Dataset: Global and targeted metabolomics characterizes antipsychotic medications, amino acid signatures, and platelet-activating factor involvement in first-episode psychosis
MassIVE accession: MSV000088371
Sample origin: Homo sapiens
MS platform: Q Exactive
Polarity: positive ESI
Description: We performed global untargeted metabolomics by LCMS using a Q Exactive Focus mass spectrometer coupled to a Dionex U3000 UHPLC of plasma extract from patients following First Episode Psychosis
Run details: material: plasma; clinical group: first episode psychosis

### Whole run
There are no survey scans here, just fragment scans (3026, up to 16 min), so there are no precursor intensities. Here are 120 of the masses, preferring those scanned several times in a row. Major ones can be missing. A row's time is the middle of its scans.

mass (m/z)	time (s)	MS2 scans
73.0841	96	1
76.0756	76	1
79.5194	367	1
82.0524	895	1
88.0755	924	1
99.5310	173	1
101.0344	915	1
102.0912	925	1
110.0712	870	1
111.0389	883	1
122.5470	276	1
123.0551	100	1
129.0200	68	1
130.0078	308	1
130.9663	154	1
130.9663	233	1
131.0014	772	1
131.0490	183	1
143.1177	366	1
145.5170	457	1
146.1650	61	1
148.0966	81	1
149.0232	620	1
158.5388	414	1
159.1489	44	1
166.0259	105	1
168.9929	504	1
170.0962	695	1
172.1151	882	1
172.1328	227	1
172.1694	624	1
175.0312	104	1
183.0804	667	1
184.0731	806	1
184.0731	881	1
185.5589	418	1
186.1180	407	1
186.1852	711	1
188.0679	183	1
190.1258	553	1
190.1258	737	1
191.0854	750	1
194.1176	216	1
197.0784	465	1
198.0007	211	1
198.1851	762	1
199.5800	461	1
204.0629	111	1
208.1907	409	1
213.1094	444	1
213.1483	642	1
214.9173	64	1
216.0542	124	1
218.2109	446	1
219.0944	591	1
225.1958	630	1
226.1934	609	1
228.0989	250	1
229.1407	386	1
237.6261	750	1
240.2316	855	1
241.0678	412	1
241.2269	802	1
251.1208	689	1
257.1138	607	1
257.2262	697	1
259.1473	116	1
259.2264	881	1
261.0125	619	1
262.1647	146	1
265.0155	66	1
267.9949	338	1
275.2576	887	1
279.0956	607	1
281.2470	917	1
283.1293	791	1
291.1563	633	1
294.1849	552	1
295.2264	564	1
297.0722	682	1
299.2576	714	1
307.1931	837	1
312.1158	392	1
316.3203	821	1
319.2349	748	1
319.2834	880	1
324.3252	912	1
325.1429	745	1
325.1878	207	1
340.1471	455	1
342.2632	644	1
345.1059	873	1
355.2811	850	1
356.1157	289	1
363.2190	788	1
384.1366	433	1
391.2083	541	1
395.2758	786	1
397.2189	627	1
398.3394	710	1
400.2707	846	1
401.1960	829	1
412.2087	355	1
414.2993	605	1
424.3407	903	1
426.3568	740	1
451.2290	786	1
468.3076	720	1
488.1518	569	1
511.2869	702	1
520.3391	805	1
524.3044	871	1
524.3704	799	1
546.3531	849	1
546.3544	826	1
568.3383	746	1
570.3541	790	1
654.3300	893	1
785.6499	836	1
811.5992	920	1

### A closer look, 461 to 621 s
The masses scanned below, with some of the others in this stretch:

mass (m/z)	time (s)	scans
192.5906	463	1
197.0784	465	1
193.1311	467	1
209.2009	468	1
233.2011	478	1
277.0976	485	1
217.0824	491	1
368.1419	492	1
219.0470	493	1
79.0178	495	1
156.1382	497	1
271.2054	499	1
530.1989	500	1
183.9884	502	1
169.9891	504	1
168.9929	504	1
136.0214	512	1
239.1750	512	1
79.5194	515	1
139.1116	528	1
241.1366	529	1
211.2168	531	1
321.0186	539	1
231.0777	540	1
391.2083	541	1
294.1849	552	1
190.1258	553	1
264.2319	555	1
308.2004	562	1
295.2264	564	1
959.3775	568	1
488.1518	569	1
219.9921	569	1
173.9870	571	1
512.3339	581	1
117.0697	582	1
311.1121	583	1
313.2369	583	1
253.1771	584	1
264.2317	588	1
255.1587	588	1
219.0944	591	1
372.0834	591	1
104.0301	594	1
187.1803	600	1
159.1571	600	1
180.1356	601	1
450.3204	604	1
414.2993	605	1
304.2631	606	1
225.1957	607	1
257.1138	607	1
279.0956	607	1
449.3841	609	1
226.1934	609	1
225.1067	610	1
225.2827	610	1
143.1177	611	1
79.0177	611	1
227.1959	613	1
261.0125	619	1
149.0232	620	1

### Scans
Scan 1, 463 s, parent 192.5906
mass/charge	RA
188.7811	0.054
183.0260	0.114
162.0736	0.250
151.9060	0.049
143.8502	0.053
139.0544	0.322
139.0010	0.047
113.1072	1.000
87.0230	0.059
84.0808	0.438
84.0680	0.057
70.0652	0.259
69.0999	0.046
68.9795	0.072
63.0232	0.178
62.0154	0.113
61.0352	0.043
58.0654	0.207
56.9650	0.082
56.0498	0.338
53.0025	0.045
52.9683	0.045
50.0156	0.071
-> Unknown.

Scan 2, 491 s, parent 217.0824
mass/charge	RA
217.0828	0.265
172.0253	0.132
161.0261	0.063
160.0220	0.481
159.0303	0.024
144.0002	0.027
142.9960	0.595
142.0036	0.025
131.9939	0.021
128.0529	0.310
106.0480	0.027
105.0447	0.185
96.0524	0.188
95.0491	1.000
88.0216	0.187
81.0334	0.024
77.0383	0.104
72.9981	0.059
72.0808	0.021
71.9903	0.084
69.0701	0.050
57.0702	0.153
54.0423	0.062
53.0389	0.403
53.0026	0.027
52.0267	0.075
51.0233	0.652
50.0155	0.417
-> Composition C11H14NaO3+; not identified further. Another ion of the same compound would help confirm this.
Peaks: 217.0828 = C11H14NaO3+ precursor; 95.0491 = C6H7O+; 77.0383 = C6H5+; 69.0701 = C5H9+; 57.0702 = C4H9+; 53.0389 = C4H5+; 51.0233 = C4H3+; 50.0155 = C4H2+•

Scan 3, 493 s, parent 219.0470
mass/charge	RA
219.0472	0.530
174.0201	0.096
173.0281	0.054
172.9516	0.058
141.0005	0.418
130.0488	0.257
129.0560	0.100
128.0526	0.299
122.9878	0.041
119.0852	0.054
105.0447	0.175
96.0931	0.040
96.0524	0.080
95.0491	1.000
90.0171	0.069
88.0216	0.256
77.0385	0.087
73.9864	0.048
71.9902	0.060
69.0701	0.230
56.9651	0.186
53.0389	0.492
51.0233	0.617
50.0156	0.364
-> [M+H]+ of C12H10O2S, probably Diphenylsulfone, O=S(=O)(c1ccccc1)c1ccccc1.
Chance of each structure for C12H10O2S [M+H]+: Diphenylsulfone, O=S(=O)(c1ccccc1)c1ccccc1, p=0.89; other, p=0.11
Peaks: 219.0472 = C12H11O2S+ precursor; 141.0005 = C6H5O2S+ from *S(=O)(=O)c1ccccc1; 119.0852 = C9H11+ (loss of C3O2S); 95.0491 = C6H7O+; 77.0385 = C6H5+ phenyl; 53.0389 = C4H5+; 51.0233 = C4H3+; 50.0156 = C4H2+•

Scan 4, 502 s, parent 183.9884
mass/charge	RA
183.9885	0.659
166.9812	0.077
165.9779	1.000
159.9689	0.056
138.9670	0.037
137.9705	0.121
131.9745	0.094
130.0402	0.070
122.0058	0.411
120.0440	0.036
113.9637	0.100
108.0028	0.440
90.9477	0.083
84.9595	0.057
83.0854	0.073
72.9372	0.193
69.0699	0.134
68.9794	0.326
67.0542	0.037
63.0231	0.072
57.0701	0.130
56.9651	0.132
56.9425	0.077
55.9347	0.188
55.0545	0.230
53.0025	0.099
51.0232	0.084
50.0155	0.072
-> Likely formula C7H5NOS2 ([M+H]+, ion C7H6NOS2+).
Chance of each structure for C7H5NOS2 [M+H]+: 2-hydroxysulfanyl-1,3-benzothiazole, OSc1nc2ccccc2s1, p=0.29; N-(1,2-benzodithiol-3-ylidene)hydroxylamine, ON=c1ssc2ccccc12, p=0.07; other, p=0.64
Peaks: 183.9885 = C7H6NOS2+ precursor; 165.9779 = C7H4NS2+ (loss of H2O); 122.0058 = C6H4NS+ (loss of CH2OS); 108.0028 = C6H4S+•; 68.9794 = C3HS+; 63.0231 = C5H3+; 53.0025 = C3HO+; 51.0232 = C4H3+

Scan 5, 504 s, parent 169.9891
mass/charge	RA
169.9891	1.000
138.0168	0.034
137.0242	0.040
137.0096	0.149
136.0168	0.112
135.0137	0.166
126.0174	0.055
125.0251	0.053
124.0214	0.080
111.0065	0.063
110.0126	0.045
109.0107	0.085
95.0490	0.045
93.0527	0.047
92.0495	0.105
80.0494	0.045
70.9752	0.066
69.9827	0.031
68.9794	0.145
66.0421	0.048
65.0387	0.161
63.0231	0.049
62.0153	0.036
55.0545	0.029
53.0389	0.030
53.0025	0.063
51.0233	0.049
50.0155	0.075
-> Fragments with one fitting formula: 63.0231 C5H3+, 51.0233 C4H3+.

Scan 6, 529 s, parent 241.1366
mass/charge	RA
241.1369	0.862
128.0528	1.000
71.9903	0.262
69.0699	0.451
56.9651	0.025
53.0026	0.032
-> Likely formula C12H20N2OS ([M+H]+, ion C12H21N2OS+).
Chance of each structure for C12H20N2OS [M+H]+: 1,2-di(piperidin-1-yl)-2-sulfanylideneethanone, O=C(C(=S)N1CCCCC1)N1CCCCC1, p=0.45; other, p=0.55
Peaks: 241.1369 = C12H21N2OS+ precursor; 128.0528 = C6H10NS+; 71.9903 = C2H2NS+; 69.0699 = C5H9+

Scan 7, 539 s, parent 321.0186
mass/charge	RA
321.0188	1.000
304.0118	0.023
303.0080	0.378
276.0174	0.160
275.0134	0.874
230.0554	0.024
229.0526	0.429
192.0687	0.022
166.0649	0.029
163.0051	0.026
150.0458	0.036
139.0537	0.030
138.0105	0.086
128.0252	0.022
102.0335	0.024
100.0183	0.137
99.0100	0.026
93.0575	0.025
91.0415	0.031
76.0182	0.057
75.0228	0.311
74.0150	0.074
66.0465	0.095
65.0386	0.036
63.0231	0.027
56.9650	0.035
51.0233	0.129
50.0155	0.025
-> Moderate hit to lorazepam, O=C1Nc2ccc(Cl)cc2C(c2ccccc2Cl)=NC1O; C15H10Cl2N2O2 as [M+H]+. The formula is firmer than the structure. Alternative with the same formula: O=C1N=C(c2ccccc2Cl)c2cc(Cl)ccc2NC1O.
Peaks: 321.0188 = C15H11Cl2N2O2+ precursor; 303.0080 = C15H9Cl2N2O+ (loss of H2O); 275.0134 = C14H9Cl2N2+ (loss of CH2O2); 229.0526 = C13H10ClN2+ (loss of C2HClO2); 163.0051 = C8H4ClN2+; 138.0105 = C7H5ClN+; 128.0252 = C6H7ClN+

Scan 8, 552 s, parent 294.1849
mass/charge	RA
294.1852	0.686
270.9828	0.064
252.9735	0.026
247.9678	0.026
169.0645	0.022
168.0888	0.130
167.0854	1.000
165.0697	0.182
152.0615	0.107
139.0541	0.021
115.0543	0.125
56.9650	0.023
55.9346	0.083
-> Composition C20H24NO+; not identified further.
Peaks: 294.1852 = C20H24NO+ precursor; 167.0854 = C13H11+; 165.0697 = C13H9+; 152.0615 = C12H8+•; 115.0543 = C9H7+

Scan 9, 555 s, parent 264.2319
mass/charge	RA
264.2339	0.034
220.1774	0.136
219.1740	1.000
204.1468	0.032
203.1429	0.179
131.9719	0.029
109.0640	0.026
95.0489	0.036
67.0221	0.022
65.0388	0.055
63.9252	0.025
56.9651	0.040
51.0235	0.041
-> Composition C17H30NO+; not identified further.
Peaks: 264.2339 = C17H30NO+ precursor; 219.1740 = C15H23O+ (loss of C2H7N); 65.0388 = C5H5+; 51.0235 = C4H3+

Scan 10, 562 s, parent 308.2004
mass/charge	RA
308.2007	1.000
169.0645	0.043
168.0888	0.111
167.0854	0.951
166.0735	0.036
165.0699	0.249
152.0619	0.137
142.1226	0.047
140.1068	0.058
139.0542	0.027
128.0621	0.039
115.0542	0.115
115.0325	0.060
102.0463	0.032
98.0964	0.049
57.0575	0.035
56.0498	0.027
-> benztropine, C21H25NO, [M+H]+, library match (level 2). SMILES C1CC2CC(OC(c3ccccc3)c3ccccc3)CC1N2C.
Peaks: 308.2007 = C21H26NO+ precursor; 169.0645 = C12H9O+; 167.0854 = C13H11+ from *C(c1ccccc1)c1ccccc1; 165.0699 = C13H9+; 152.0619 = C12H8+•; 142.1226 = C8H16NO+ from *OC1CC2CCC(C1)N2C; 140.1068 = C8H14NO+ from *OC1CC2CCC(C1)N2C; 139.0542 = C11H7+; 115.0542 = C9H7+; 98.0964 = C6H12N+

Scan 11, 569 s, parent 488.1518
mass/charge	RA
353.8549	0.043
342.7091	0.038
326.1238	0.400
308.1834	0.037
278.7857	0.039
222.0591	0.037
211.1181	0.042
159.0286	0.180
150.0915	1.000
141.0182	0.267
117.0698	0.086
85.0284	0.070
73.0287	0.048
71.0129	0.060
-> Fragments with one fitting formula: 150.0915 C9H12NO+, 117.0698 C9H9+, 85.0284 C4H5O2+, 71.0129 C3H3O2+. Tentative formulas, best first: C22H27NNaO10+ 0.50; C17H31NO13P+ 0.16.

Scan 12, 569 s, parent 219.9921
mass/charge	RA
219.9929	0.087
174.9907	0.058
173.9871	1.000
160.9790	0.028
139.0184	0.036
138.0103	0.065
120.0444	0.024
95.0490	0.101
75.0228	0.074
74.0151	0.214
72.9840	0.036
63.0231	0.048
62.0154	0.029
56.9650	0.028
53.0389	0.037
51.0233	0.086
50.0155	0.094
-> Likely formula C8H7Cl2NO2 ([M+H]+, ion C8H8Cl2NO2+).
Chance of each structure for C8H7Cl2NO2 [M+H]+: 2-(2,6-dichloroanilino)acetic acid, O=C(O)CNc1c(Cl)cccc1Cl, p=0.21; 2-(2,3-dichloroanilino)acetic acid, O=C(O)CNc1cccc(Cl)c1Cl, p=0.10; other, p=0.69
Peaks: 219.9929 = C8H8Cl2NO2+ precursor; 173.9871 = C7H6Cl2N+ (loss of CH2O2); 138.0103 = C7H5ClN+ (loss of CH3ClO2); 95.0490 = C6H7O+; 63.0231 = C5H3+; 51.0233 = C4H3+

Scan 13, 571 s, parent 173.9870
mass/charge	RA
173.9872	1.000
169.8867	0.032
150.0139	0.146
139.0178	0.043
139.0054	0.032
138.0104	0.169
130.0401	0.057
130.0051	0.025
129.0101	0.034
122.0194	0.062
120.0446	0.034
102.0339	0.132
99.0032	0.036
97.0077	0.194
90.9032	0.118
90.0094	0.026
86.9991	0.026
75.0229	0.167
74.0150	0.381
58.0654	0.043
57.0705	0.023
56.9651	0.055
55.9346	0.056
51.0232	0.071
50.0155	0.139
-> Composition C7H6Cl2N+; not identified further. May be an in-source fragment.
Peaks: 173.9872 = C7H6Cl2N+ precursor; 139.0178 = C7H6ClN+•; 138.0104 = C7H5ClN+ (loss of HCl); 86.9991 = C4H4Cl+ (loss of C3H2ClN); 51.0232 = C4H3+; 50.0155 = C4H2+•

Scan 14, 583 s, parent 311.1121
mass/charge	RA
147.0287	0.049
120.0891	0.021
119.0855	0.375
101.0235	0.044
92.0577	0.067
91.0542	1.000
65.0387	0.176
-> Likely formula C15H18O7 ([M+H]+, ion C15H19O7+).
Peaks: 147.0287 = C5H7O5+; 119.0855 = C9H11+; 101.0235 = C4H5O3+; 91.0542 = C7H7+; 65.0387 = C5H5+

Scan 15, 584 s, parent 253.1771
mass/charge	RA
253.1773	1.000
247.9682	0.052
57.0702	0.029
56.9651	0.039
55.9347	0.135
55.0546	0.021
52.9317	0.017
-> Fragments with one fitting formula: 57.0702 C4H9+, 55.0546 C4H7+.

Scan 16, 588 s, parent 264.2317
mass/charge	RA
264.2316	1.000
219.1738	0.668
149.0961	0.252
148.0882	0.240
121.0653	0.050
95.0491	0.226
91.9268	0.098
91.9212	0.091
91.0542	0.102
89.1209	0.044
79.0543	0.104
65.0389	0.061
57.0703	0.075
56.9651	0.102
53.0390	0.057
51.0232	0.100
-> Best ion formula, uncertain: C17H30NO+.
Peaks: 264.2316 = C17H30NO+ precursor; 219.1738 = C15H23O+ (loss of C2H7N); 149.0961 = C10H13O+; 148.0882 = C10H12O+•; 121.0653 = C8H9O+; 95.0491 = C6H7O+; 91.0542 = C7H7+; 79.0543 = C6H7+; 65.0389 = C5H5+; 57.0703 = C4H9+; 53.0390 = C4H5+; 51.0232 = C4H3+

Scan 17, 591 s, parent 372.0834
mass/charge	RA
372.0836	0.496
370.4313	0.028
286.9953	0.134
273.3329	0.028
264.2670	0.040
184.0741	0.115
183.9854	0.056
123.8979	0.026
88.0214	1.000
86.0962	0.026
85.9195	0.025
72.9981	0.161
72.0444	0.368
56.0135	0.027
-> Tentative formulas, best first: C15H16F2N3O4S+ 0.73; C12H19N3NaO7S+ 0.27. Top candidate: [M+H]+ of C15H15F2N3O4S. Under C15H16F2N3O4S+: peaks explained: 88.0214 C3H6NS+, 72.0444 C3H6NO+.

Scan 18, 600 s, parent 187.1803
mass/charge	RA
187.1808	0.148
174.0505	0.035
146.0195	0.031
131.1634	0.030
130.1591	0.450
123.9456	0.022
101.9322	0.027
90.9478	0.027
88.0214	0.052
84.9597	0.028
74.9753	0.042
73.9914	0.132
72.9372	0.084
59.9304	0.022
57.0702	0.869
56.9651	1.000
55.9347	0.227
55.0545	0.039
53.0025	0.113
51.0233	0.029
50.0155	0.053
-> Composition C10H23N2O+; not identified further. Another ion of the same compound would help confirm this.
Peaks: 187.1808 = C10H23N2O+ precursor; 130.1591 = C8H20N+ (loss of C2H3NO); 57.0702 = C4H9+; 53.0025 = C3HO+

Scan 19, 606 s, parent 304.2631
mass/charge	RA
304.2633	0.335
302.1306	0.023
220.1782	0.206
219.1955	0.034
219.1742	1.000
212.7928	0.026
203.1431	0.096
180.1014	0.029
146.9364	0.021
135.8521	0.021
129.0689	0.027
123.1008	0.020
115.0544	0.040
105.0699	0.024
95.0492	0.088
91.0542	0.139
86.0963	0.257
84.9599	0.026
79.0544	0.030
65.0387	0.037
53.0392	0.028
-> Likely formula C20H33NO ([M+H]+, ion C20H34NO+).
Peaks: 304.2633 = C20H34NO+ precursor; 219.1742 = C15H23O+ (loss of C5H11N); 203.1431 = C14H19O+; 95.0492 = C6H7O+; 91.0542 = C7H7+; 86.0963 = C5H12N+

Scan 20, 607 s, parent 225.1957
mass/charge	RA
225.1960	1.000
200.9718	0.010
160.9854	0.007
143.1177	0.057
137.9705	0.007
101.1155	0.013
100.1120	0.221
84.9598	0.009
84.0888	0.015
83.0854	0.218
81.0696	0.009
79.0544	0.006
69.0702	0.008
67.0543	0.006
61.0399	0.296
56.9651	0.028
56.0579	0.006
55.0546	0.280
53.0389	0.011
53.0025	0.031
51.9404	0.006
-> Putatively Dicyclohexylurea (C13H24N2O, [M+H]+): O=C(NC1CCCCC1)NC1CCCCC1.
Peaks: 225.1960 = C13H25N2O+ precursor; 143.1177 = C7H15N2O+ from *NC(=O)NC1CCCCC1; 100.1120 = C6H14N+ from *NC1CCCCC1; 83.0854 = C6H11+ from *C1CCCCC1; 55.0546 = C4H7+

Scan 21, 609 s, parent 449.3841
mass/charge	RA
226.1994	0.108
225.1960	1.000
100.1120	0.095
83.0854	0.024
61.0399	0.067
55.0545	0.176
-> Appears at about the same time as scan 20, and together they fit one molecule, C13H24N2O, as [M+H]+ there and [2M+H]+ here. So this ion is probably C26H49N4O2+.
Peaks: 225.1960 = C13H25N2O+; 100.1120 = C6H14N+; 55.0545 = C4H7+

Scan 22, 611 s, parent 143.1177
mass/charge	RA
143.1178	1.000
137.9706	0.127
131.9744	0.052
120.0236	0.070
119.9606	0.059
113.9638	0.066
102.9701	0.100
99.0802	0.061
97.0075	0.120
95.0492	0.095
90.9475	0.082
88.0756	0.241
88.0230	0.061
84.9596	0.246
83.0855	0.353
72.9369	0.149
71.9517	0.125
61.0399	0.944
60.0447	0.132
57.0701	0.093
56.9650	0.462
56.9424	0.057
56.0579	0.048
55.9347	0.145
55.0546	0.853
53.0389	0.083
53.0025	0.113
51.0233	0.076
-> Likely formula C7H14N2O ([M+H]+, ion C7H15N2O+).
Chance of each structure for C7H14N2O [M+H]+: N-cyclohexyl-N-methylnitrous amide, CN(N=O)C1CCCCC1, p=0.11; cyclohexylurea, NC(=O)NC1CCCCC1, p=0.06; other, p=0.83
Peaks: 143.1178 = C7H15N2O+ precursor; 99.0802 = C6H11O+ (loss of CH4N2); 88.0756 = C4H10NO+ (loss of C3H5N); 83.0855 = C6H11+ (loss of CH4N2O); 60.0447 = C2H6NO+ (loss of C5H9N); 57.0701 = C4H9+ (loss of C3H6N2O); 55.0546 = C4H7+ (loss of C3H8N2O); 53.0389 = C4H5+ (loss of C3H10N2O); 53.0025 = C3HO+; 51.0233 = C4H3+

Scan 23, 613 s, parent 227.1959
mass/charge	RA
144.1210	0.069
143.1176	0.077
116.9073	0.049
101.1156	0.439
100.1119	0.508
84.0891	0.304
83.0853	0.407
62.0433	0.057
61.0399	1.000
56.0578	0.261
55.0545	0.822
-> Unassigned.

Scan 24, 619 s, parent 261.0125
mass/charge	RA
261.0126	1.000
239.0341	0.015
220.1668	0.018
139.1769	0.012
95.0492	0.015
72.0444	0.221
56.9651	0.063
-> Unassigned.

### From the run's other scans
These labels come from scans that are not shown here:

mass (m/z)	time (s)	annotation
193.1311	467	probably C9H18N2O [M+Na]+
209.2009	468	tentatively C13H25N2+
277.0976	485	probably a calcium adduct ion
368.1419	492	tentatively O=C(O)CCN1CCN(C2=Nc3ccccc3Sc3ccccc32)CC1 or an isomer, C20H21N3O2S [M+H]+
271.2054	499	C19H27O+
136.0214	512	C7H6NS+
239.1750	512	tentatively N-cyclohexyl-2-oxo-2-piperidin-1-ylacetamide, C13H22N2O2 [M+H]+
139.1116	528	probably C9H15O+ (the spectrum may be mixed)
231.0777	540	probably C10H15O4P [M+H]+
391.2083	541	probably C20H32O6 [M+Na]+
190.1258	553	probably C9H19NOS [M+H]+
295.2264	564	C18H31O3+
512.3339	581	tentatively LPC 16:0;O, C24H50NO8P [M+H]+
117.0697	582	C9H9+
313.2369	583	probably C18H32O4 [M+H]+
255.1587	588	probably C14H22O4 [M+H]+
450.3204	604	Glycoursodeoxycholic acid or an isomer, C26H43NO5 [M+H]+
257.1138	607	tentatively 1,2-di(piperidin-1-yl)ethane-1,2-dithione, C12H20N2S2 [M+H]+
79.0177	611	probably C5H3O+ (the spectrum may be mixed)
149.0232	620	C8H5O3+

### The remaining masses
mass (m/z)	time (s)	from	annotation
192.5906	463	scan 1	not assigned
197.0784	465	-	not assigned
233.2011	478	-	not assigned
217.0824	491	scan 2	probably C11H14NaO3+
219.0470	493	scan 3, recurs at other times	likely Diphenylsulfone, C12H10O2S [M+H]+, usually a lab contaminant (perhaps background, or a peak's tail)
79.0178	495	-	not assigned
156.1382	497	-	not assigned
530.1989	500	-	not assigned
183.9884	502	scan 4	probably C7H5NOS2 [M+H]+
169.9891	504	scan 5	not assigned
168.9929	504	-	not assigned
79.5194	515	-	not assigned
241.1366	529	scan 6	probably C12H20N2OS [M+H]+
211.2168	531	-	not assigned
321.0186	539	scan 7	tentatively lorazepam or an isomer, C15H10Cl2N2O2 [M+H]+
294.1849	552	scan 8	C20H24NO+
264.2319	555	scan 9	C17H30NO+
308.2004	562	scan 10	putatively benztropine, C21H25NO [M+H]+
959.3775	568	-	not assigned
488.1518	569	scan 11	not assigned
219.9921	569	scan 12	probably C8H7Cl2NO2 [M+H]+
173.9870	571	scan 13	probably C7H6Cl2N+
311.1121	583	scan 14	probably C15H18O7 [M+H]+
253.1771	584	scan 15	not assigned
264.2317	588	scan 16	tentatively C17H30NO+
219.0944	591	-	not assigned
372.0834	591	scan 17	not assigned
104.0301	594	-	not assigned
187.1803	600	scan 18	probably C10H23N2O+
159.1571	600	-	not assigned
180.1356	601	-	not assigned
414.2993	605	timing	probably [M+H-2H2O]+ of the molecule that gives 450.3204 (Glycoursodeoxycholic acid or an isomer)
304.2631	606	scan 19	probably C20H33NO [M+H]+
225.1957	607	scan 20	putatively Dicyclohexylurea, C13H24N2O [M+H]+, usually a lab contaminant
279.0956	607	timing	probably [M+Na]+ of the molecule that gives 257.1138 (tentatively 1,2-di(piperidin-1-yl)ethane-1,2-dithione)
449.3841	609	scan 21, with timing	probably [2M+H]+ of the molecule that gives 225.1957 (putatively Dicyclohexylurea), usually a lab contaminant
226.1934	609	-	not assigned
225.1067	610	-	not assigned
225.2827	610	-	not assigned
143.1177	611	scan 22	probably C7H14N2O [M+H]+
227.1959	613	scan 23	not assigned
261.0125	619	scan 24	not assigned

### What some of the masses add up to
- At 604 s, 2 masses probably come from one molecule, Glycoursodeoxycholic acid or an isomer (C26H43NO5): 450.3204 [M+H]+ and 414.2993 [M+H-2H2O]+.
- At 607 s, 2 masses probably come from one molecule, putatively Dicyclohexylurea (C13H24N2O), usually a lab contaminant: 225.1957 [M+H]+ and 449.3841 [2M+H]+.
- At 607 s, 2 masses probably come from one molecule, tentatively 1,2-di(piperidin-1-yl)ethane-1,2-dithione (C12H20N2S2): 257.1138 [M+H]+ and 279.0956 [M+Na]+.